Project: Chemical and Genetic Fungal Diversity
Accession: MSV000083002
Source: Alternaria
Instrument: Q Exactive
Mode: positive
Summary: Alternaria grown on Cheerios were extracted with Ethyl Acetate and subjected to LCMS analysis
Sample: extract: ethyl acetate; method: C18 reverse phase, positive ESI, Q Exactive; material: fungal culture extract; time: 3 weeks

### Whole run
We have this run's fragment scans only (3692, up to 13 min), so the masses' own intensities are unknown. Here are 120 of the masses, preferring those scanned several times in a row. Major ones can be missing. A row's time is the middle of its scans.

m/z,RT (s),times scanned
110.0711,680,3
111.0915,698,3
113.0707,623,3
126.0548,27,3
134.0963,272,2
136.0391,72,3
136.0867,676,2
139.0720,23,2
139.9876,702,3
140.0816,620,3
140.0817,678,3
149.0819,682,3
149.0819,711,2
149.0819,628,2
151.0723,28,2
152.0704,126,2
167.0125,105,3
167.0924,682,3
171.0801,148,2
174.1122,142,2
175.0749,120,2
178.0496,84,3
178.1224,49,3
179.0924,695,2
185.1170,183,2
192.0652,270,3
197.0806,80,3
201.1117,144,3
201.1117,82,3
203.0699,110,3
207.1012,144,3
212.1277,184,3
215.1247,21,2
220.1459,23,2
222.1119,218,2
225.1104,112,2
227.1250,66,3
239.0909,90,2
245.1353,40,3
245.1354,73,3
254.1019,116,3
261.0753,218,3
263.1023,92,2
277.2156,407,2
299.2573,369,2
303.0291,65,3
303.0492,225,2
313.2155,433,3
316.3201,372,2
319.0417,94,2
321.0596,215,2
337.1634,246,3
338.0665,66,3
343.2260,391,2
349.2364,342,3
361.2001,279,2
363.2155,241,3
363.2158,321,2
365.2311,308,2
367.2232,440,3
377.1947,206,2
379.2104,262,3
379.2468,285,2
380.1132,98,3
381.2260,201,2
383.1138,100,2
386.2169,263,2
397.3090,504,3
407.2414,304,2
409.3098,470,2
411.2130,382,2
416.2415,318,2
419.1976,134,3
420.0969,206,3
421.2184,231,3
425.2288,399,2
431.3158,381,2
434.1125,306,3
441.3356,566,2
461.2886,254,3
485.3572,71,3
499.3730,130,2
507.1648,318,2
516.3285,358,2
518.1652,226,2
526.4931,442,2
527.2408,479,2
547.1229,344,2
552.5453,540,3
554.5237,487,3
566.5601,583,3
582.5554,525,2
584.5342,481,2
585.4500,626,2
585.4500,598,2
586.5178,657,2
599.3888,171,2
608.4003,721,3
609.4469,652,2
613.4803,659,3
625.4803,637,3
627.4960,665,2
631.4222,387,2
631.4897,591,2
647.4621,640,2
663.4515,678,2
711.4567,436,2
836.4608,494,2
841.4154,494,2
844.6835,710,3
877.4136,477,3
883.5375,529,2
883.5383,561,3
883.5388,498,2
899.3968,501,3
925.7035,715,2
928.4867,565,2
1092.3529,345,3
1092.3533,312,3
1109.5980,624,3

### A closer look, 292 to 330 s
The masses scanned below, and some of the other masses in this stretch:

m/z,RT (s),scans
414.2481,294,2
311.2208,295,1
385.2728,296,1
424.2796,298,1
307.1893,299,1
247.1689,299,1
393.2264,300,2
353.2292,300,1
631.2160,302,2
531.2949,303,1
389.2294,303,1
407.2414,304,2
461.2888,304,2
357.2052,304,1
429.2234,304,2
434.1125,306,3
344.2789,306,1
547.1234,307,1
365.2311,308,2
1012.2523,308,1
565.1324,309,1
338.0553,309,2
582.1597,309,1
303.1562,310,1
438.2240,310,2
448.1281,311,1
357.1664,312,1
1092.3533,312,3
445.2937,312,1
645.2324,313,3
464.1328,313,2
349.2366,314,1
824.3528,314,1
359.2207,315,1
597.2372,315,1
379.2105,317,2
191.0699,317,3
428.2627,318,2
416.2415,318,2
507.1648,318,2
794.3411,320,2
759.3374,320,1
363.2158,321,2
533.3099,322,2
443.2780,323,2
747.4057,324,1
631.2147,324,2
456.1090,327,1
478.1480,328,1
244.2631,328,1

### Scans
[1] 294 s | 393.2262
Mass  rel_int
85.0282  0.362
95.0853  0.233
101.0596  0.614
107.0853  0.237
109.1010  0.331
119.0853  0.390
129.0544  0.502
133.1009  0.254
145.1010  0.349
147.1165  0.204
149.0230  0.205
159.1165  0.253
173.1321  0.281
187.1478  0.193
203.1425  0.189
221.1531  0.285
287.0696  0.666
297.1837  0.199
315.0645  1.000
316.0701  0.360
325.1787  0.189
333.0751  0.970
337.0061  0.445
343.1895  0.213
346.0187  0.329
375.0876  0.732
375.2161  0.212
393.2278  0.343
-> Likely formula C22H32O6 ([M+H]+, ion C22H33O6+). This scan alone may not settle the call. Confidence 0.88.
Structure candidates for C22H32O6 [M+H]+, most likely first:
  Epoxyphomalin C, C=C1C(O)C(O)C2(CC3C(C)=CCC4C(C)(C(=O)O)CCCC34C)OC2C1O 47%
  none of these 53%
Annotated peaks:
  85.0282 C4H5O2+
  95.0853 C7H11+
  101.0596 C5H9O2+
  107.0853 C8H11+
  109.1010 C8H13+
  119.0853 C9H11+
  129.0544 C6H9O3+
  133.1009 C10H13+
  145.1010 C11H13+
  147.1165 C11H15+
  149.0230 C8H5O3+
  159.1165 C12H15+
  173.1321 C13H17+
  187.1478 C14H19+
  203.1425 C14H19O+ loss of C8H14O5
  221.1531 C14H21O2+ loss of C8H12O4
  297.1837 C20H25O2+
  325.1787 C21H25O3+
  343.1895 C21H27O4+
  375.2161 C22H31O5+ loss of H2O
  393.2278 C22H33O6+ (precursor)

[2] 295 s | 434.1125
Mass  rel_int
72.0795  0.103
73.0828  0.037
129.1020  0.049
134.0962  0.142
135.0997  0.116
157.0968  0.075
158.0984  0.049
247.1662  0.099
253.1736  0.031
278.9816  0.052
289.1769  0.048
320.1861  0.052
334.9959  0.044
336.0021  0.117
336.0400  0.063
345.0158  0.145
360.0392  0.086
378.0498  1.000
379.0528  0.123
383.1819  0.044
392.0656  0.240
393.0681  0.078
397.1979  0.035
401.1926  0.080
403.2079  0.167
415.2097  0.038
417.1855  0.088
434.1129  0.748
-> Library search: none. No formula scored well. Neutral losses: C3H6 to 392.0656, C4H8 to 378.0498. Fragments with one fitting formula: 157.0968 C7H13N2O2+, 134.0962 C9H12N+.

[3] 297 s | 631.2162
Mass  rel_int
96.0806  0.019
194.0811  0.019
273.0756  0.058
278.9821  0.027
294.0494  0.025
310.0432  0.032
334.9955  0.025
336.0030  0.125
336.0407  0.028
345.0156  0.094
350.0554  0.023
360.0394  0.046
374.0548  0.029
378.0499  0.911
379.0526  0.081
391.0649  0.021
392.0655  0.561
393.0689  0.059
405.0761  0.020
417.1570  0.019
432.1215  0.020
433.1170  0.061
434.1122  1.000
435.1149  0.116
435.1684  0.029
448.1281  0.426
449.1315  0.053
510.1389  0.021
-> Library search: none. No formula scored well.

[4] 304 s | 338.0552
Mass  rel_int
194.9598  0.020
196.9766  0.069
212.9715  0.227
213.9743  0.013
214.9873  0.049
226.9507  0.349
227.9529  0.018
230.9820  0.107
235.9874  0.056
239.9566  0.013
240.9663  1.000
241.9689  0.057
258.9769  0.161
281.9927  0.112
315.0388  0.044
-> Likely inorganic or metal-containing ion. Confidence 0.80.

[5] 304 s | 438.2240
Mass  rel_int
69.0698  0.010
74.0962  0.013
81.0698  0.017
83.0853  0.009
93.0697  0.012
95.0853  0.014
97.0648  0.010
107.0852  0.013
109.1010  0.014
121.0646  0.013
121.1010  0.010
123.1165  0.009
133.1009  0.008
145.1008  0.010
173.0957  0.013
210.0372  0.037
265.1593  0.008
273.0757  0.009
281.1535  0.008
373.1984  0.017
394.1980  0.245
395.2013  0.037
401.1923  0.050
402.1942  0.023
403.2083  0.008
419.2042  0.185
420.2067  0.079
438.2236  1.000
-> Likely formula C24H33NO5 ([M+Na]+, ion C24H33NNaO5+).

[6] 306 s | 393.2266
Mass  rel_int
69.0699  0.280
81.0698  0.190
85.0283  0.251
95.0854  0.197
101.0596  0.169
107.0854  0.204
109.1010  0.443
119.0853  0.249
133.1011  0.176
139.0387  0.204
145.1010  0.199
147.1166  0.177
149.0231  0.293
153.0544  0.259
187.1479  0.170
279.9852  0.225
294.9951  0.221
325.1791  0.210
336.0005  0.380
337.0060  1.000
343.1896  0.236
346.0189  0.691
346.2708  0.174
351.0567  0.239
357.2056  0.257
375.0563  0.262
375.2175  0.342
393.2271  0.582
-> Likely formula C22H32O6 ([M+H]+, ion C22H33O6+). Confidence 0.86.
Structure candidates for C22H32O6 [M+H]+, most likely first:
  Epoxyphomalin C, C=C1C(O)C(O)C2(CC3C(C)=CCC4C(C)(C(=O)O)CCCC34C)OC2C1O 15%
  none of these 85%
Annotated peaks:
  69.0699 C5H9+
  81.0698 C6H9+
  85.0283 C4H5O2+
  95.0854 C7H11+
  101.0596 C5H9O2+
  107.0854 C8H11+
  109.1010 C8H13+
  119.0853 C9H11+
  133.1011 C10H13+
  139.0387 C7H7O3+
  145.1010 C11H13+
  147.1166 C11H15+
  149.0231 C8H5O3+
  153.0544 C8H9O3+
  187.1479 C14H19+
  325.1791 C21H25O3+
  343.1896 C21H27O4+
  357.2056 C22H29O4+ loss of 2 H2O
  393.2271 C22H33O6+ (precursor)

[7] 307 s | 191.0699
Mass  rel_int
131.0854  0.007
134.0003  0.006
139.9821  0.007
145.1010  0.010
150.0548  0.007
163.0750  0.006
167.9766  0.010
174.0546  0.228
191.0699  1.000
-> Best ion formula, uncertain: C11H11O3+. This scan alone may not settle the call.

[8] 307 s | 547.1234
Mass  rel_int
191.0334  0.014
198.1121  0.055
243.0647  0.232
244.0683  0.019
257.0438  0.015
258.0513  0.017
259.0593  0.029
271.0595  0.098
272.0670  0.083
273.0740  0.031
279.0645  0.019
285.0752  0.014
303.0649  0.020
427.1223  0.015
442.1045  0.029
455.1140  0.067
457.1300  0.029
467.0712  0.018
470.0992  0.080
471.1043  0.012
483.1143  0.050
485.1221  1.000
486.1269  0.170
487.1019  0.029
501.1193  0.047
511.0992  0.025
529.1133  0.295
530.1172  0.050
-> Likely formula C29H22O11 ([M+H]+, ion C29H23O11+). Confidence 0.81.
Annotated peaks:
  243.0647 C14H11O4+
  271.0595 C15H11O5+
  485.1221 C28H21O8+ loss of CH2O3
  529.1133 C29H21O10+ loss of H2O

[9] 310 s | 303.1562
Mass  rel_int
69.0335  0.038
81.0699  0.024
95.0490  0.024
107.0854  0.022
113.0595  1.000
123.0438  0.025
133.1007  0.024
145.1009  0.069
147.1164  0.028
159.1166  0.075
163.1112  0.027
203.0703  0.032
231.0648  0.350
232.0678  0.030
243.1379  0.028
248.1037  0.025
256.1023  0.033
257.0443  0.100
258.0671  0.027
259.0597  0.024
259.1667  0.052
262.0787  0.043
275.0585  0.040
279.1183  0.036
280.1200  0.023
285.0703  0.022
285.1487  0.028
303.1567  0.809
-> [M+Na]+ of C16H24O4; best candidate, uncertain: CC1CCCC=CC2CC(O)CC2C(O)C=CC(=O)O1. Confidence 0.70.
Structure candidates for C16H24O4 [M+Na]+, most likely first:
  CC1CCCC=CC2CC(O)CC2C(O)C=CC(=O)O1 70%
  CC1CCC2C(C)C(=O)OC34CC23C1CCC(C)(O)O4 7%
  none of these 23%
Annotated peaks:
  113.0595 C6H9O2+ loss of C10H15NaO2
  145.1009 C11H13+ loss of C5H11NaO4
  159.1166 C12H15+ loss of C4H9NaO4
  259.1667 C15H24NaO2+ loss of CO2
  303.1567 C16H24NaO4+ (precursor)

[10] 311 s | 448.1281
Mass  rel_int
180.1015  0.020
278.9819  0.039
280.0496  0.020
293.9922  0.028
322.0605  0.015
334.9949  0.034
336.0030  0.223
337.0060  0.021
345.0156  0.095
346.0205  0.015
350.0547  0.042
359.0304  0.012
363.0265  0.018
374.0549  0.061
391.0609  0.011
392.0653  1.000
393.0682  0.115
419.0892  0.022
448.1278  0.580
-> Likely metal adduct ion. Confidence 0.50.

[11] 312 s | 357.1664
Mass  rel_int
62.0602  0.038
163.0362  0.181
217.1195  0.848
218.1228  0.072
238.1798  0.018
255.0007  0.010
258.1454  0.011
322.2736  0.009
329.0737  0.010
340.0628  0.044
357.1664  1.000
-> Likely formula C19H26O5 ([M+Na]+, ion C19H26NaO5+). Confidence 0.89.
Annotated peaks:
  163.0362 C7H8NaO3+ loss of C12H18O2
  217.1195 C12H18NaO2+ loss of C7H8O3
  357.1664 C19H26NaO5+ (precursor)

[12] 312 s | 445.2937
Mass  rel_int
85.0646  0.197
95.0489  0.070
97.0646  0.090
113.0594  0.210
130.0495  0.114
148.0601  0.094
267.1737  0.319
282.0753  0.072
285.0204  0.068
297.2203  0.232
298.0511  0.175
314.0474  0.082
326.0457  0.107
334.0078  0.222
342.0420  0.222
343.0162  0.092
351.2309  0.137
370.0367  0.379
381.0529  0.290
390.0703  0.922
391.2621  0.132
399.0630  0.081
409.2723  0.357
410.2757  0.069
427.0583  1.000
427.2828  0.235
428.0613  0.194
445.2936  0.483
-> Likely formula C27H40O5 ([M+H]+, ion C27H41O5+).

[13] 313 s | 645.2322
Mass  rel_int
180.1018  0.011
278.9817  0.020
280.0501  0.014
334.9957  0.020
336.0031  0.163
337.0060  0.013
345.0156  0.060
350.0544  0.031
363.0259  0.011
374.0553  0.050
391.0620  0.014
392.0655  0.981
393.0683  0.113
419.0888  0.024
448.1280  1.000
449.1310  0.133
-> Best ion formula, uncertain: C33H39O13+. The selected precursor is its M+2 isotope peak.

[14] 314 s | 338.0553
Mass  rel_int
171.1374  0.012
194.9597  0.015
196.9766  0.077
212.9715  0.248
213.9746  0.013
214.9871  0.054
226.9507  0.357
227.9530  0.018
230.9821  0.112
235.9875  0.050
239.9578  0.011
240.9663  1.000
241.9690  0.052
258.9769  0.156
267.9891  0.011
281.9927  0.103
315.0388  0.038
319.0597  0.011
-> Likely inorganic or metal-containing ion. Confidence 0.80.

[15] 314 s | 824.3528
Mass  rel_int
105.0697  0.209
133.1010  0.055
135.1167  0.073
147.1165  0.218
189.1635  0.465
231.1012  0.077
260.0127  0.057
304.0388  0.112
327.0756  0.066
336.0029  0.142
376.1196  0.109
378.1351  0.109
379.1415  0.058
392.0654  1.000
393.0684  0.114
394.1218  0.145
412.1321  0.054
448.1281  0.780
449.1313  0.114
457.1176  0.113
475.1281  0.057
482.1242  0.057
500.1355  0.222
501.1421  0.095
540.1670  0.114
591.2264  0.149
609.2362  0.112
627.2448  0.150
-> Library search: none. No formula scored well. Fragments with one fitting formula: 147.1165 C11H15+, 135.1167 C10H15+, 133.1010 C10H13+, 105.0697 C8H9+.

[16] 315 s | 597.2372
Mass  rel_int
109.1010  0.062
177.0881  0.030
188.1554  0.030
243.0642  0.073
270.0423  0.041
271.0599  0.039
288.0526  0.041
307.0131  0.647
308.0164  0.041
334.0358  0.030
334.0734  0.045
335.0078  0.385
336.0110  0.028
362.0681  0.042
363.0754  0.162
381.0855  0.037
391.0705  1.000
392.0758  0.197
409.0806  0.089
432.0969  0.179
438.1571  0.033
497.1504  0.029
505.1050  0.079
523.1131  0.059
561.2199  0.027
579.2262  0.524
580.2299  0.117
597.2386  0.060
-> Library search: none. Candidate ion formulas, none certain: C38H33N2O5+, score 0.78; C30H37N4O7S+, score 0.08. If right, neutral C38H32N2O5, [M+H]+. Under C38H33N2O5+: assigned product ions: 579.2262 C38H31N2O4+, 409.0806 C24H13N2O5+, 243.0642 C14H11O4+, 109.1010 C8H13+. Neutral losses: H2O to 579.2262.

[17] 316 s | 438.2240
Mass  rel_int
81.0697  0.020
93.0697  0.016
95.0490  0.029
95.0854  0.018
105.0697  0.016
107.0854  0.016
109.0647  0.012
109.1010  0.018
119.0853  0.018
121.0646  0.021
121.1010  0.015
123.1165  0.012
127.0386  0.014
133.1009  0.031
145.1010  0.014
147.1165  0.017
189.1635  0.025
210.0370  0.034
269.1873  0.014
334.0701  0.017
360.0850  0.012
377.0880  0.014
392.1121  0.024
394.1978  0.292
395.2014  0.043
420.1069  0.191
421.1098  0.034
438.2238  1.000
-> Likely formula C24H33NO5 ([M+Na]+, ion C24H33NNaO5+). Confidence 0.86.
Annotated peaks:
  81.0697 C6H9+
  93.0697 C7H9+
  95.0490 C6H7O+
  95.0854 C7H11+
  105.0697 C8H9+
  107.0854 C8H11+
  109.0647 C7H9O+
  109.1010 C8H13+
  119.0853 C9H11+
  121.0646 C8H9O+
  127.0386 C6H7O3+
  133.1009 C10H13+
  145.1010 C11H13+
  147.1165 C11H15+
  189.1635 C14H21+
  210.0370 C7H9NNaO5+
  269.1873 C17H26NaO+ loss of C7H7NO4
  394.1978 C22H29NNaO4+ loss of C2H4O
  438.2238 C24H33NNaO5+ (precursor)

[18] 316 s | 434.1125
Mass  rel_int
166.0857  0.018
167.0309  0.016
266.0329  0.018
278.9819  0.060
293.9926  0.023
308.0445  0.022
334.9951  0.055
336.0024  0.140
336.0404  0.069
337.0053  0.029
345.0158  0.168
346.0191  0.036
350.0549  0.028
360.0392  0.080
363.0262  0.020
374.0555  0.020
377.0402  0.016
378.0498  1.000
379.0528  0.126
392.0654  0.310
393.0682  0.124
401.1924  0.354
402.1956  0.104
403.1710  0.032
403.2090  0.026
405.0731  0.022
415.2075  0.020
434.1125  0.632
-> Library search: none. No formula scored well. Neutral losses: C3H6 to 392.0654, C4H8 to 378.0498.

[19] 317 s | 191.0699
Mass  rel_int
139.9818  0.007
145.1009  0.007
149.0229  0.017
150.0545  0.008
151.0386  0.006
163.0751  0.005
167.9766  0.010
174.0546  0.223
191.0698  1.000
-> Ion formula C11H11O3+; adduct and structure open. This scan alone may not settle the call.

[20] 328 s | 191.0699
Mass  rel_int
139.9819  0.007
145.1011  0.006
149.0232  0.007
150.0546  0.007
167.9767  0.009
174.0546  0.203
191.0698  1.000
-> Ion formula C11H11O3+; adduct and structure open. This scan alone may not settle the call.

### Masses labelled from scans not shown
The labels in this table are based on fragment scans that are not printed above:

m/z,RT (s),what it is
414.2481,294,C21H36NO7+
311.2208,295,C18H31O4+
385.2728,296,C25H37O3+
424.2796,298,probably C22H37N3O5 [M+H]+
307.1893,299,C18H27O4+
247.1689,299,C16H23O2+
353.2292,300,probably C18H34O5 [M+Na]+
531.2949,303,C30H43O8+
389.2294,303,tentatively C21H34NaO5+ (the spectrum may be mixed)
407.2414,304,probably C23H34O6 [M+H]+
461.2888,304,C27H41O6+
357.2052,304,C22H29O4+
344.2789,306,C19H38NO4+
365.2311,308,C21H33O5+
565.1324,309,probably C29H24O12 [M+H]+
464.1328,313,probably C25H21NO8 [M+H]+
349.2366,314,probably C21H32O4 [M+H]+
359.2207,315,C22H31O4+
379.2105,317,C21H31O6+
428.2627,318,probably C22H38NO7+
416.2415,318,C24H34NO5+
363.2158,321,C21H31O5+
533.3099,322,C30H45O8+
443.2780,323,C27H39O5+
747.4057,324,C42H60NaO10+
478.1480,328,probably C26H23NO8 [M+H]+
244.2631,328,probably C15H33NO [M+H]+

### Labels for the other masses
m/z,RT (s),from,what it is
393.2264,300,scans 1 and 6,probably C22H32O6 [M+H]+
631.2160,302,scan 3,unlabelled
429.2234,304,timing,probably [M+Na]+ of the molecule that gives 407.2414 (C23H34O6)
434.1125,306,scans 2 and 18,unlabelled
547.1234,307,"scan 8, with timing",probably [M+H-H2O]+ of the molecule that gives 565.1324 (C29H24O12)
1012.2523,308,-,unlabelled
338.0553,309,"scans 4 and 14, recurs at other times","probably an inorganic or metal-containing ion (perhaps background, or a peak's tail)"
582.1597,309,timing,probably [M+NH4]+ of the molecule that gives 565.1324 (C29H24O12)
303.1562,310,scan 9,"tentatively CC1CCCC=CC2CC(O)CC2C(O)C=CC(=O)O1, C16H24O4 [M+Na]+"
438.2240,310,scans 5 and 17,probably C24H33NO5 [M+Na]+
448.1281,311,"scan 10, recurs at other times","probably a metal adduct ion (perhaps background, or a peak's tail)"
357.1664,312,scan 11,probably C19H26O5 [M+Na]+
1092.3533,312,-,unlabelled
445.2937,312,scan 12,probably C27H40O5 [M+H]+
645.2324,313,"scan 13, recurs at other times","perhaps an isotope peak of C33H39O13+ (perhaps background, or a peak's tail)"
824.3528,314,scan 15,unlabelled
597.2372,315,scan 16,unlabelled
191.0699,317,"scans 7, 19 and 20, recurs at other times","tentatively C11H11O3+ (perhaps background, or a peak's tail)"
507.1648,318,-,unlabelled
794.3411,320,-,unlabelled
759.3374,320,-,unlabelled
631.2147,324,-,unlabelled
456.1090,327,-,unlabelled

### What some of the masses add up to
- At 304 s, 2 masses probably come from one molecule, C23H34O6: 407.2414 [M+H]+ and 429.2234 [M+Na]+.
- At 309 s, 3 masses probably come from one molecule, C29H24O12: 565.1324 [M+H]+, 582.1597 [M+NH4]+ and 547.1234 [M+H-H2O]+.